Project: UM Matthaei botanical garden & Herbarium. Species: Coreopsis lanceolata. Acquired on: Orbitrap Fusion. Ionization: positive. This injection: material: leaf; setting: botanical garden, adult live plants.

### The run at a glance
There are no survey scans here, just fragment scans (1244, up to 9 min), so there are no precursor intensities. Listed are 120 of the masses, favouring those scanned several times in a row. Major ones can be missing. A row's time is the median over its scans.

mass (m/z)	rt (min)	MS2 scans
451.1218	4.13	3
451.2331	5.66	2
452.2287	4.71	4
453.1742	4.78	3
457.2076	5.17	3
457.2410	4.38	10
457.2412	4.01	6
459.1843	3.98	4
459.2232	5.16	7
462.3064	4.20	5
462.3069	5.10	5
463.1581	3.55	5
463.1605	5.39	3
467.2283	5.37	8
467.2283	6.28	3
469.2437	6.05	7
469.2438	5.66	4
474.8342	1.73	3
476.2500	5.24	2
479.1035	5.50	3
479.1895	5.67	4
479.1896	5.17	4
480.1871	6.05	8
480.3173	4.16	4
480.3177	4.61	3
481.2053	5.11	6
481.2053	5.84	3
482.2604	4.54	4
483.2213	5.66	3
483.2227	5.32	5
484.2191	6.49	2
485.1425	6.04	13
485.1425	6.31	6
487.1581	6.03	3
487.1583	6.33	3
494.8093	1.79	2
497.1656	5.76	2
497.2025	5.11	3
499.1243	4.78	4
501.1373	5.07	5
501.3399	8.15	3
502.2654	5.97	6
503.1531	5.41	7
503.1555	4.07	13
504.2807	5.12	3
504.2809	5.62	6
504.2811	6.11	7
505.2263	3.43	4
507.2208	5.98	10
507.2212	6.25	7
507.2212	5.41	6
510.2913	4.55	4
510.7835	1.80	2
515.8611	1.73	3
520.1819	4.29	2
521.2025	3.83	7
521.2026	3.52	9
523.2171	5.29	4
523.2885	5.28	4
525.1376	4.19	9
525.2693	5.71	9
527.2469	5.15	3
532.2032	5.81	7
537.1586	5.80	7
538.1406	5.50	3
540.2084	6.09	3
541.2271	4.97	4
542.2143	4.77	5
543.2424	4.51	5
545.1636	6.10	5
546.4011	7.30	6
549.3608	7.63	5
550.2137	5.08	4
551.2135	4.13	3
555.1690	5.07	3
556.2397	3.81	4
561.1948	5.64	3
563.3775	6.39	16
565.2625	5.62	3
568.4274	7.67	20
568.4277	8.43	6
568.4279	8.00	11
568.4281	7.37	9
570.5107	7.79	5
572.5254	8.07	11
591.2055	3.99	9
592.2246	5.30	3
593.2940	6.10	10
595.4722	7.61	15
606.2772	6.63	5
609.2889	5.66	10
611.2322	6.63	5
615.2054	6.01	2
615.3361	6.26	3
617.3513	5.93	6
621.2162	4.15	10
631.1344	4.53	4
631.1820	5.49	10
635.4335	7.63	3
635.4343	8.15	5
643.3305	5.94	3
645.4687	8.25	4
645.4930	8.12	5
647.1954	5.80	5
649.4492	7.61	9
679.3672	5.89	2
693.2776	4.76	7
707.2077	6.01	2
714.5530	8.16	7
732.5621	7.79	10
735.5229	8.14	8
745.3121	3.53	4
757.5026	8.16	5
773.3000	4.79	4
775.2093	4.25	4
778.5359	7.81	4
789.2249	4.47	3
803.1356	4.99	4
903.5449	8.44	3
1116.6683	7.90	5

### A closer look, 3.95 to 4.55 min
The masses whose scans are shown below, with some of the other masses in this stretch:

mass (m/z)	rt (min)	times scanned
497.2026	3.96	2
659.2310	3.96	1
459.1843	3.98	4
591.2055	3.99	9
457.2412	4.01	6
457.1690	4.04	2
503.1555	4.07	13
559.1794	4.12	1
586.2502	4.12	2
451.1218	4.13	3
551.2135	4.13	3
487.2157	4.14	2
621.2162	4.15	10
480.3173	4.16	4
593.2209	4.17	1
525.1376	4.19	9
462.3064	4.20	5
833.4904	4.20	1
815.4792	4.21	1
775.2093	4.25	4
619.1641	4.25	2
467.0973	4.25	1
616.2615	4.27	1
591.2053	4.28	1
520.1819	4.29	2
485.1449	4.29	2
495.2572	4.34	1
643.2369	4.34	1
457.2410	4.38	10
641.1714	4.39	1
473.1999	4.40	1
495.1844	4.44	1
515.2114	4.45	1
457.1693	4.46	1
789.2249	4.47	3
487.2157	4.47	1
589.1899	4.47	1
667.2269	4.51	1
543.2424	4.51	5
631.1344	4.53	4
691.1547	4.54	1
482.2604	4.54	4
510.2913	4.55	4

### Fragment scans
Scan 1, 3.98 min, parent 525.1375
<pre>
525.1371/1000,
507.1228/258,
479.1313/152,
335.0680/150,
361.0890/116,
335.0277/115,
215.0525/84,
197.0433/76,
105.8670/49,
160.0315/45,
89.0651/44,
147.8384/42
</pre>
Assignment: Mass differences fit CH2O2 to 479.1313. Composition C25H26NaO11+; not identified further. This scan alone may not settle the call.

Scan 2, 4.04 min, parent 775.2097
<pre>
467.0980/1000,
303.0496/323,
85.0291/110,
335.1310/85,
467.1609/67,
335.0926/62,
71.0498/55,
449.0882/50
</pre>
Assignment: Assigned product ions: 467.0980 C24H19O10+, 303.0496 C15H11O7+, 85.0291 C4H5O2+. C36H39O19+; most likely C36H38O19 as [M+H]+. No structure assigned.

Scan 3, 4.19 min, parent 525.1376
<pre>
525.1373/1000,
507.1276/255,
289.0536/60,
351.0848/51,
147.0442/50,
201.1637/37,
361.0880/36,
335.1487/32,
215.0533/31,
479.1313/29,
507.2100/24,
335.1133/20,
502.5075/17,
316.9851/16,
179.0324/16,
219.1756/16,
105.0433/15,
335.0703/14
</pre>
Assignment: Mass differences fit H2O to 507.1276, CH2O2 to 479.1313. C25H26NaO11+; most likely C25H26O11 as [M+Na]+. No structure assigned. Likely class: Organooxygen compounds. This scan alone may not settle the call.

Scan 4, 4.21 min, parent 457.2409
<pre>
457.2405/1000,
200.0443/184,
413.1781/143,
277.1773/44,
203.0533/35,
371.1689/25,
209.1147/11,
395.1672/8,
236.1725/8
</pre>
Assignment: Mass differences fit C6H12O6 to 277.1773. Peaks explained: 413.1781 C18H30NaO9+, 277.1773 C15H26NaO3+, 209.1147 C10H18NaO3+, 203.0533 C6H12NaO6+. C21H38NaO9+; most likely C21H38O9 as [M+Na]+. No structure assigned.

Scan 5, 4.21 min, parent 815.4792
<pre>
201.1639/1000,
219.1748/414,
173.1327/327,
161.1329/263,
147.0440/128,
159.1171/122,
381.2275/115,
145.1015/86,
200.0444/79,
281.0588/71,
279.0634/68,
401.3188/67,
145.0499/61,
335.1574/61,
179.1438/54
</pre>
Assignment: Ion formula probably C42H71O15+.
Possible structures for C42H70O15 [M+H]+ (probability):
CC1(C)CC2C3=CCC4C5(C)CCC(OC6OC(CO)C(O)C(O)C6O)C(C)(CO)C5C(O)CC4(C)C3(C)CC(OC3OC(CO)C(O)C(O)C3O)C2(C)CC1O: 10%
not listed: 90%

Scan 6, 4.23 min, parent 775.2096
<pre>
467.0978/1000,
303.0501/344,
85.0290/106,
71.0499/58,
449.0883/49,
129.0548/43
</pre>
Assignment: C36H39O19+; most likely C36H38O19 as [M+H]+. No structure assigned.

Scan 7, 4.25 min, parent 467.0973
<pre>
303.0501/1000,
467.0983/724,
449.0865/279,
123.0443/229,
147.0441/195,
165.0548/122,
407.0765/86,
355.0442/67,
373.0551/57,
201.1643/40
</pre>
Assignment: C24H19O10+; most likely C24H18O10 as [M+H]+. No structure assigned.
Possible structures for C24H18O10 [M+H]+ (probability):
O=C(O)CC(c1ccccc1O)c1c(O)cc(O)c2c(=O)c(O)c(-c3ccc(O)c(O)c3)oc12 (in silico): 11%
not listed: 89%

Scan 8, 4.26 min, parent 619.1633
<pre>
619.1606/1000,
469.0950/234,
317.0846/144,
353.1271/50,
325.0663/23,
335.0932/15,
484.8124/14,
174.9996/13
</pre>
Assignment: Peaks explained: 469.0950 C18H22NaO13+, 335.0932 C20H15O5+, 317.0846 C11H18NaO9+, 174.9996 C7H4NaO4+. C27H32NaO15+; most likely C27H32O15 as [M+Na]+. No structure assigned.
Possible structures for C27H32O15 [M+Na]+ (probability):
Viscumneoside III, COc1cc(C2CC(=O)c3c(O)cc(OC4OC(CO)C(O)C(O)C4OC4OCC(O)(CO)C4O)cc3O2)ccc1O: 11%
not listed: 89%

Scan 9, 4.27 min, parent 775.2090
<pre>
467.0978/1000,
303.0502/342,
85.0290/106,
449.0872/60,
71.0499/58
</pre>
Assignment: C36H39O19+; most likely C36H38O19 as [M+H]+. No structure assigned.

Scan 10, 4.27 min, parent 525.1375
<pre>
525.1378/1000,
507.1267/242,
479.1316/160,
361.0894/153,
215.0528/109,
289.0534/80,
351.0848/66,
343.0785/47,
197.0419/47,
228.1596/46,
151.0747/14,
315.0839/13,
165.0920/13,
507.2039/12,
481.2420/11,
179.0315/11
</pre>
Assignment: Peaks explained: 507.1267 C25H24NaO10+, 479.1316 C24H24NaO9+, 361.0894 C16H18NaO8+, 215.0528 C7H12NaO6+. C25H26NaO11+; most likely C25H26O11 as [M+Na]+. No structure assigned.

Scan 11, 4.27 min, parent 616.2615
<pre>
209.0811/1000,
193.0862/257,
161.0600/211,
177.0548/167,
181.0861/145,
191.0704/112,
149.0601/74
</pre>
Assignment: Tentatively COc1cc(C=CCO)cc(OC)c1OC(CO)C(O)c1cc(OC)c(OC2OC(CO)C(O)C(O)C2O)c(OC)c1 or a related isomer (C28H38O14, [M+NH4]+). Likely class: Lignan glycosides.
Possible structures for C28H38O14 [M+NH4]+ (probability):
COc1cc(C=CCO)cc(OC)c1OC(CO)C(O)c1cc(OC)c(OC2OC(CO)C(O)C(O)C2O)c(OC)c1: 11%
COc1cc(C(O)C(COC2OC(CO)C(O)C(O)C2O)Oc2c(OC)cc(C=CCO)cc2OC)cc(OC)c1O: 9%
COc1cc(C(O)C(CO)Oc2c(OC)cc(C=CCOC3OC(CO)C(O)C(O)C3O)cc2OC)cc(OC)c1O: 4%
COc1cc(C(O)C(COC2C(O)OC(CO)C(O)C2O)Oc2c(OC)cc(C=CCO)cc2OC)cc(OC)c1O: 3%
not listed: 73%

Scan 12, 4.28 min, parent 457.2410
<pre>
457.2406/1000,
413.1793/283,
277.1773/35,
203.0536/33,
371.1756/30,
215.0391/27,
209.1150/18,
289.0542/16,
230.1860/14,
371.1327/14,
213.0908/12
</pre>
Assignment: Assigned ions: 413.1793 C18H30NaO9+, 277.1773 C15H26NaO3+. C21H38NaO9+; most likely C21H38O9 as [M+Na]+. No structure assigned.

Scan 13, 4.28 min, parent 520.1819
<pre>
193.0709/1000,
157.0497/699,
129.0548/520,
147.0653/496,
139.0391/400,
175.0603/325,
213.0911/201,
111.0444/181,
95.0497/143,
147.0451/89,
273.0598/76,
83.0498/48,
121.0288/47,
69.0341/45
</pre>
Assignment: Ion formula probably C25H30NO11+.

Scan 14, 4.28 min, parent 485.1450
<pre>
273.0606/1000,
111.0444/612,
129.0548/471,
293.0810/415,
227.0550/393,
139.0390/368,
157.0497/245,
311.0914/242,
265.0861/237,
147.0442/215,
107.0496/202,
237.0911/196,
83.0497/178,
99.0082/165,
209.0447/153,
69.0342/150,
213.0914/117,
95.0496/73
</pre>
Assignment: Ion formula probably C25H25O10+.

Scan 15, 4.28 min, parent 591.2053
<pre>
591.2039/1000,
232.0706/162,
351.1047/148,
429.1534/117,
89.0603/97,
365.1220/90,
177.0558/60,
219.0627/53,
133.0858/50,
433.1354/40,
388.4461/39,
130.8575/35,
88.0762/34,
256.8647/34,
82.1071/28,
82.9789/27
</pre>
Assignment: Mass differences fit C6H10O5 to 429.1534. Ion formula probably C27H36NaO13+.
Possible structures for C27H36O13 [M+Na]+ (probability):
Citrusin B, COc1cc(C(O)C(CO)Oc2c(OC)cc(C=CCO)cc2OC)ccc1OC1OC(CO)C(O)C(O)C1O: 24%
not listed: 76%

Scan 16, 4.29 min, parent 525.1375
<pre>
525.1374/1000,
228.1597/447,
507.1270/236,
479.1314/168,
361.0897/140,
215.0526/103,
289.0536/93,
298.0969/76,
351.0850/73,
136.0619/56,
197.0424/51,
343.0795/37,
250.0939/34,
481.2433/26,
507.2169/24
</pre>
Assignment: Mass differences fit H2O to 507.1270, CH2O2 to 479.1314. Fragment formulas: 507.1270 C25H24NaO10+, 479.1314 C24H24NaO9+, 361.0897 C16H18NaO8+, 351.0850 C18H16NaO6+, 289.0536 C9H14NaO9+, 215.0526 C7H12NaO6+. C25H26NaO11+; most likely C25H26O11 as [M+Na]+. No structure assigned.

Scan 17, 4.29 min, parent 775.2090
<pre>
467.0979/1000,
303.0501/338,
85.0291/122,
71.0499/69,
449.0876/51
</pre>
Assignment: Assigned product ions: 467.0979 C24H19O10+, 449.0876 C24H17O9+, 303.0501 C15H11O7+, 85.0291 C4H5O2+, 71.0499 C4H7O+. C36H39O19+; most likely C36H38O19 as [M+H]+. No structure assigned.

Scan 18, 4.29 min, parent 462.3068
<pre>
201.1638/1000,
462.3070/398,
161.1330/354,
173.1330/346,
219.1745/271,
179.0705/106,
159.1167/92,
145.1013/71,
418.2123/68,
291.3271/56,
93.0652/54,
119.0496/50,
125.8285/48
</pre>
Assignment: Assigned ions: 219.1745 C15H23O+, 201.1638 C15H21+, 173.1330 C13H17+, 161.1330 C12H17+. C23H44NO8+; most likely C23H40O8 as [M+NH4]+. No structure assigned.

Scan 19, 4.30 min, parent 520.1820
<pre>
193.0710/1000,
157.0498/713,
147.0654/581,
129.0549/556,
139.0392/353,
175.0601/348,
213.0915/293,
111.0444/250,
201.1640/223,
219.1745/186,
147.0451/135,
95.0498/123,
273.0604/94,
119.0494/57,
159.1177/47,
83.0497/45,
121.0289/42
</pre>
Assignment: Ion formula probably C25H30NO11+.

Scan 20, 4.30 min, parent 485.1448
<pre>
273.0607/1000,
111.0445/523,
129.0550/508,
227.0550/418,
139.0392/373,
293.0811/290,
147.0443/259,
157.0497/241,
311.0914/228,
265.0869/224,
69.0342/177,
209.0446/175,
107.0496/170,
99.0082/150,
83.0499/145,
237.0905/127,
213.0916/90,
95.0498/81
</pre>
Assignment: Fragments: 273.0607 C11H13O8+, 111.0445 C6H7O2+. Ion formula probably C25H25O10+.

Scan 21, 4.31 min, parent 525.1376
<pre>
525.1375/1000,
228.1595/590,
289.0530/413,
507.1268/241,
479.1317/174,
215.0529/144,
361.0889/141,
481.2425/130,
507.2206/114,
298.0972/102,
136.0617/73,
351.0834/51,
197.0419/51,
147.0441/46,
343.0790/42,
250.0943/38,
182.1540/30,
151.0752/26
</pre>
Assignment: Mass differences fit H2O to 507.1268, CH2O2 to 479.1317. C25H26NaO11+; most likely C25H26O11 as [M+Na]+. No structure assigned.

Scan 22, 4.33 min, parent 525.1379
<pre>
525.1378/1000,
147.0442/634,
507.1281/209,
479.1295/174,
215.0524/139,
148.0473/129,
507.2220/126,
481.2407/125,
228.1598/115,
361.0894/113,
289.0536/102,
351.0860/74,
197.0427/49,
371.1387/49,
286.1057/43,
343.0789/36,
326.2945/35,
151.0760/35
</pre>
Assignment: Peaks explained: 507.1281 C25H24NaO10+, 361.0894 C16H18NaO8+, 215.0524 C7H12NaO6+, 147.0442 C9H7O2+. C25H26NaO11+; most likely C25H26O11 as [M+Na]+. No structure assigned.

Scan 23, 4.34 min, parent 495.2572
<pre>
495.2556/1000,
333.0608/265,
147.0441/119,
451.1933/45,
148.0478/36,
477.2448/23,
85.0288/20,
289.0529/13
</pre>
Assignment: Ion formula probably C24H40NaO9+. This scan alone may not settle the call.

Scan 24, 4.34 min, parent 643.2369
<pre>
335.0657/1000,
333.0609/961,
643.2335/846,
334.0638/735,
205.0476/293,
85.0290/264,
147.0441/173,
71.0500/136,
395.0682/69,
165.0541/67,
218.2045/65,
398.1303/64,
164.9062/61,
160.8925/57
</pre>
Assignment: Low-mass fragments fit 85.0290 C4H5O2+, 71.0500 C4H7O+.

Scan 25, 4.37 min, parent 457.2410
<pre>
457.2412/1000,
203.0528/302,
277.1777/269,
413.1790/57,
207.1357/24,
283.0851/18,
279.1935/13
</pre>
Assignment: C21H38NaO9+; most likely C21H38O9 as [M+Na]+. No structure assigned. Likely class: Prenol lipids.

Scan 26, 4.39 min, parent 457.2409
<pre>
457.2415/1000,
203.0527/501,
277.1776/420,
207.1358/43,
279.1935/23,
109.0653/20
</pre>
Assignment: C21H38NaO9+; most likely C21H38O9 as [M+Na]+. No structure assigned.

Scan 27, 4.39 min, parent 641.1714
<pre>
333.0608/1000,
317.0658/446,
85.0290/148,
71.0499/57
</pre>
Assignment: Mass differences fit C12H20O10 to 317.0658. Likely RH-Mpap, COc1cc(O)c2c(=O)c(OC3OC(CO)C(O)C(O)C3OC3OC(CO)C(O)C(O)C3O)c(-c3ccc(O)c(O)c3)oc2c1 or a close isomer (C28H32O17, [M+H]+). Likely class: Flavonoids.

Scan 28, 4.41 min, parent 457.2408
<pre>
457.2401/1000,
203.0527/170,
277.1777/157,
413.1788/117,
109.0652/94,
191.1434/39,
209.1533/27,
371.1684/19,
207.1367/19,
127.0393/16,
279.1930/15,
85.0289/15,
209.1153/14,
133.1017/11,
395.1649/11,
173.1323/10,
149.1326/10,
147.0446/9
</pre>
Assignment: Mass differences fit C6H12O6 to 277.1777. Ion formula probably C21H38NaO9+. This scan alone may not settle the call.

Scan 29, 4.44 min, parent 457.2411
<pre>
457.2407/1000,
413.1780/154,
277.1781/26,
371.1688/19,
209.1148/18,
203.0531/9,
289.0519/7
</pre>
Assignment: Fragment formulas: 413.1780 C18H30NaO9+, 277.1781 C15H26NaO3+. C21H38NaO9+; most likely C21H38O9 as [M+Na]+. No structure assigned.

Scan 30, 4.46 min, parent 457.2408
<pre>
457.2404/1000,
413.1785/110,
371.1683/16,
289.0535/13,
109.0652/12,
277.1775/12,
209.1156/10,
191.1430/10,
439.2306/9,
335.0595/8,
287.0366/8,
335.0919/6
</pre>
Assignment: Fragment formulas: 413.1785 C18H30NaO9+, 371.1683 C16H28NaO8+, 289.0535 C9H14NaO9+. C21H38NaO9+; most likely C21H38O9 as [M+Na]+. No structure assigned.

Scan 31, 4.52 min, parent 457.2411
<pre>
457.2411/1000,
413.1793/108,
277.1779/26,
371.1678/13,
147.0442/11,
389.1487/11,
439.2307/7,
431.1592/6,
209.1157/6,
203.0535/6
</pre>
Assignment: Fragment formulas: 413.1793 C18H30NaO9+, 371.1678 C16H28NaO8+, 277.1779 C15H26NaO3+, 147.0442 C9H7O2+. C21H38NaO9+; most likely C21H38O9 as [M+Na]+. No structure assigned.

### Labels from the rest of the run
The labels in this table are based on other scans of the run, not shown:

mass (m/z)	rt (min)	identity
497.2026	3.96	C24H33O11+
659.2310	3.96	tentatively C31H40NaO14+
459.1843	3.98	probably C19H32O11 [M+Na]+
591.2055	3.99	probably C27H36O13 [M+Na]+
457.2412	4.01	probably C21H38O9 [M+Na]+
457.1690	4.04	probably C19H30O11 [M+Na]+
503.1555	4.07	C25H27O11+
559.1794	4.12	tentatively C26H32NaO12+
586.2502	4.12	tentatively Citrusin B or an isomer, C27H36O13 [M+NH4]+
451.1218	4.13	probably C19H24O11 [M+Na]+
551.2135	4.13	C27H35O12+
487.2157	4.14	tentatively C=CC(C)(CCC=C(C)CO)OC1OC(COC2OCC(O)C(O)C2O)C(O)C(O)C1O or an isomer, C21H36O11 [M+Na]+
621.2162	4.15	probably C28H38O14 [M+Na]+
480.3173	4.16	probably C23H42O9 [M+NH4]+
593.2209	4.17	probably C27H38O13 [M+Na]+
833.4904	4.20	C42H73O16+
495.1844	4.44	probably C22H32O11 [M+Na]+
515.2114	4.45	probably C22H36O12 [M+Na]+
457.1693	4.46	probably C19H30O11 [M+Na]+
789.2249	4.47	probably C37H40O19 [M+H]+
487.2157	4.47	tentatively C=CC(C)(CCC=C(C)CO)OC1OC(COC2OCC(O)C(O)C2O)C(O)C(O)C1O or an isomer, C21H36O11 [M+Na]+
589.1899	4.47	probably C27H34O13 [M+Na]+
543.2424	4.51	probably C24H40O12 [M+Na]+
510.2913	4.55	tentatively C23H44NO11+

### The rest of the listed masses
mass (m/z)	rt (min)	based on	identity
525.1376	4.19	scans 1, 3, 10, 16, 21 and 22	probably C25H26O11 [M+Na]+
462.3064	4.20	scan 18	probably C23H40O8 [M+NH4]+
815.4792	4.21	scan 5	tentatively C42H71O15+
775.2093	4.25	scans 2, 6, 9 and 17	probably C36H38O19 [M+H]+
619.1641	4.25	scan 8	probably C27H32O15 [M+Na]+
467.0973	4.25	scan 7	probably C24H18O10 [M+H]+
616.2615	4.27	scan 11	tentatively COc1cc(C=CCO)cc(OC)c1OC(CO)C(O)c1cc(OC)c(OC2OC(CO)C(O)C(O)C2O)c(OC)c1 or an isomer, C28H38O14 [M+NH4]+
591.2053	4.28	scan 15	tentatively C27H36NaO13+
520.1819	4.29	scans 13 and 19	tentatively C25H30NO11+
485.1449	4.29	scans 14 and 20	tentatively C25H25O10+
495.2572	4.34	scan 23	tentatively C24H40NaO9+
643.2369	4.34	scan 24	no label
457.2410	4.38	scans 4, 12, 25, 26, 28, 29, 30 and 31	probably C21H38O9 [M+Na]+
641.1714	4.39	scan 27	likely RH-Mpap or an isomer, C28H32O17 [M+H]+
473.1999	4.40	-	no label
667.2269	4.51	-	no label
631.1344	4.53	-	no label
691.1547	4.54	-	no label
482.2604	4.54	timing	probably [M+NH4]+ of the molecule that gives 487.2157 (C21H36O11)

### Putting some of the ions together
- At 4.47 min, 2 masses probably come from one molecule, tentatively C=CC(C)(CCC=C(C)CO)OC1OC(COC2OCC(O)C(O)C2O)C(O)C(O)C1O or an isomer (C21H36O11): 487.2157 [M+Na]+ and 482.2604 [M+NH4]+.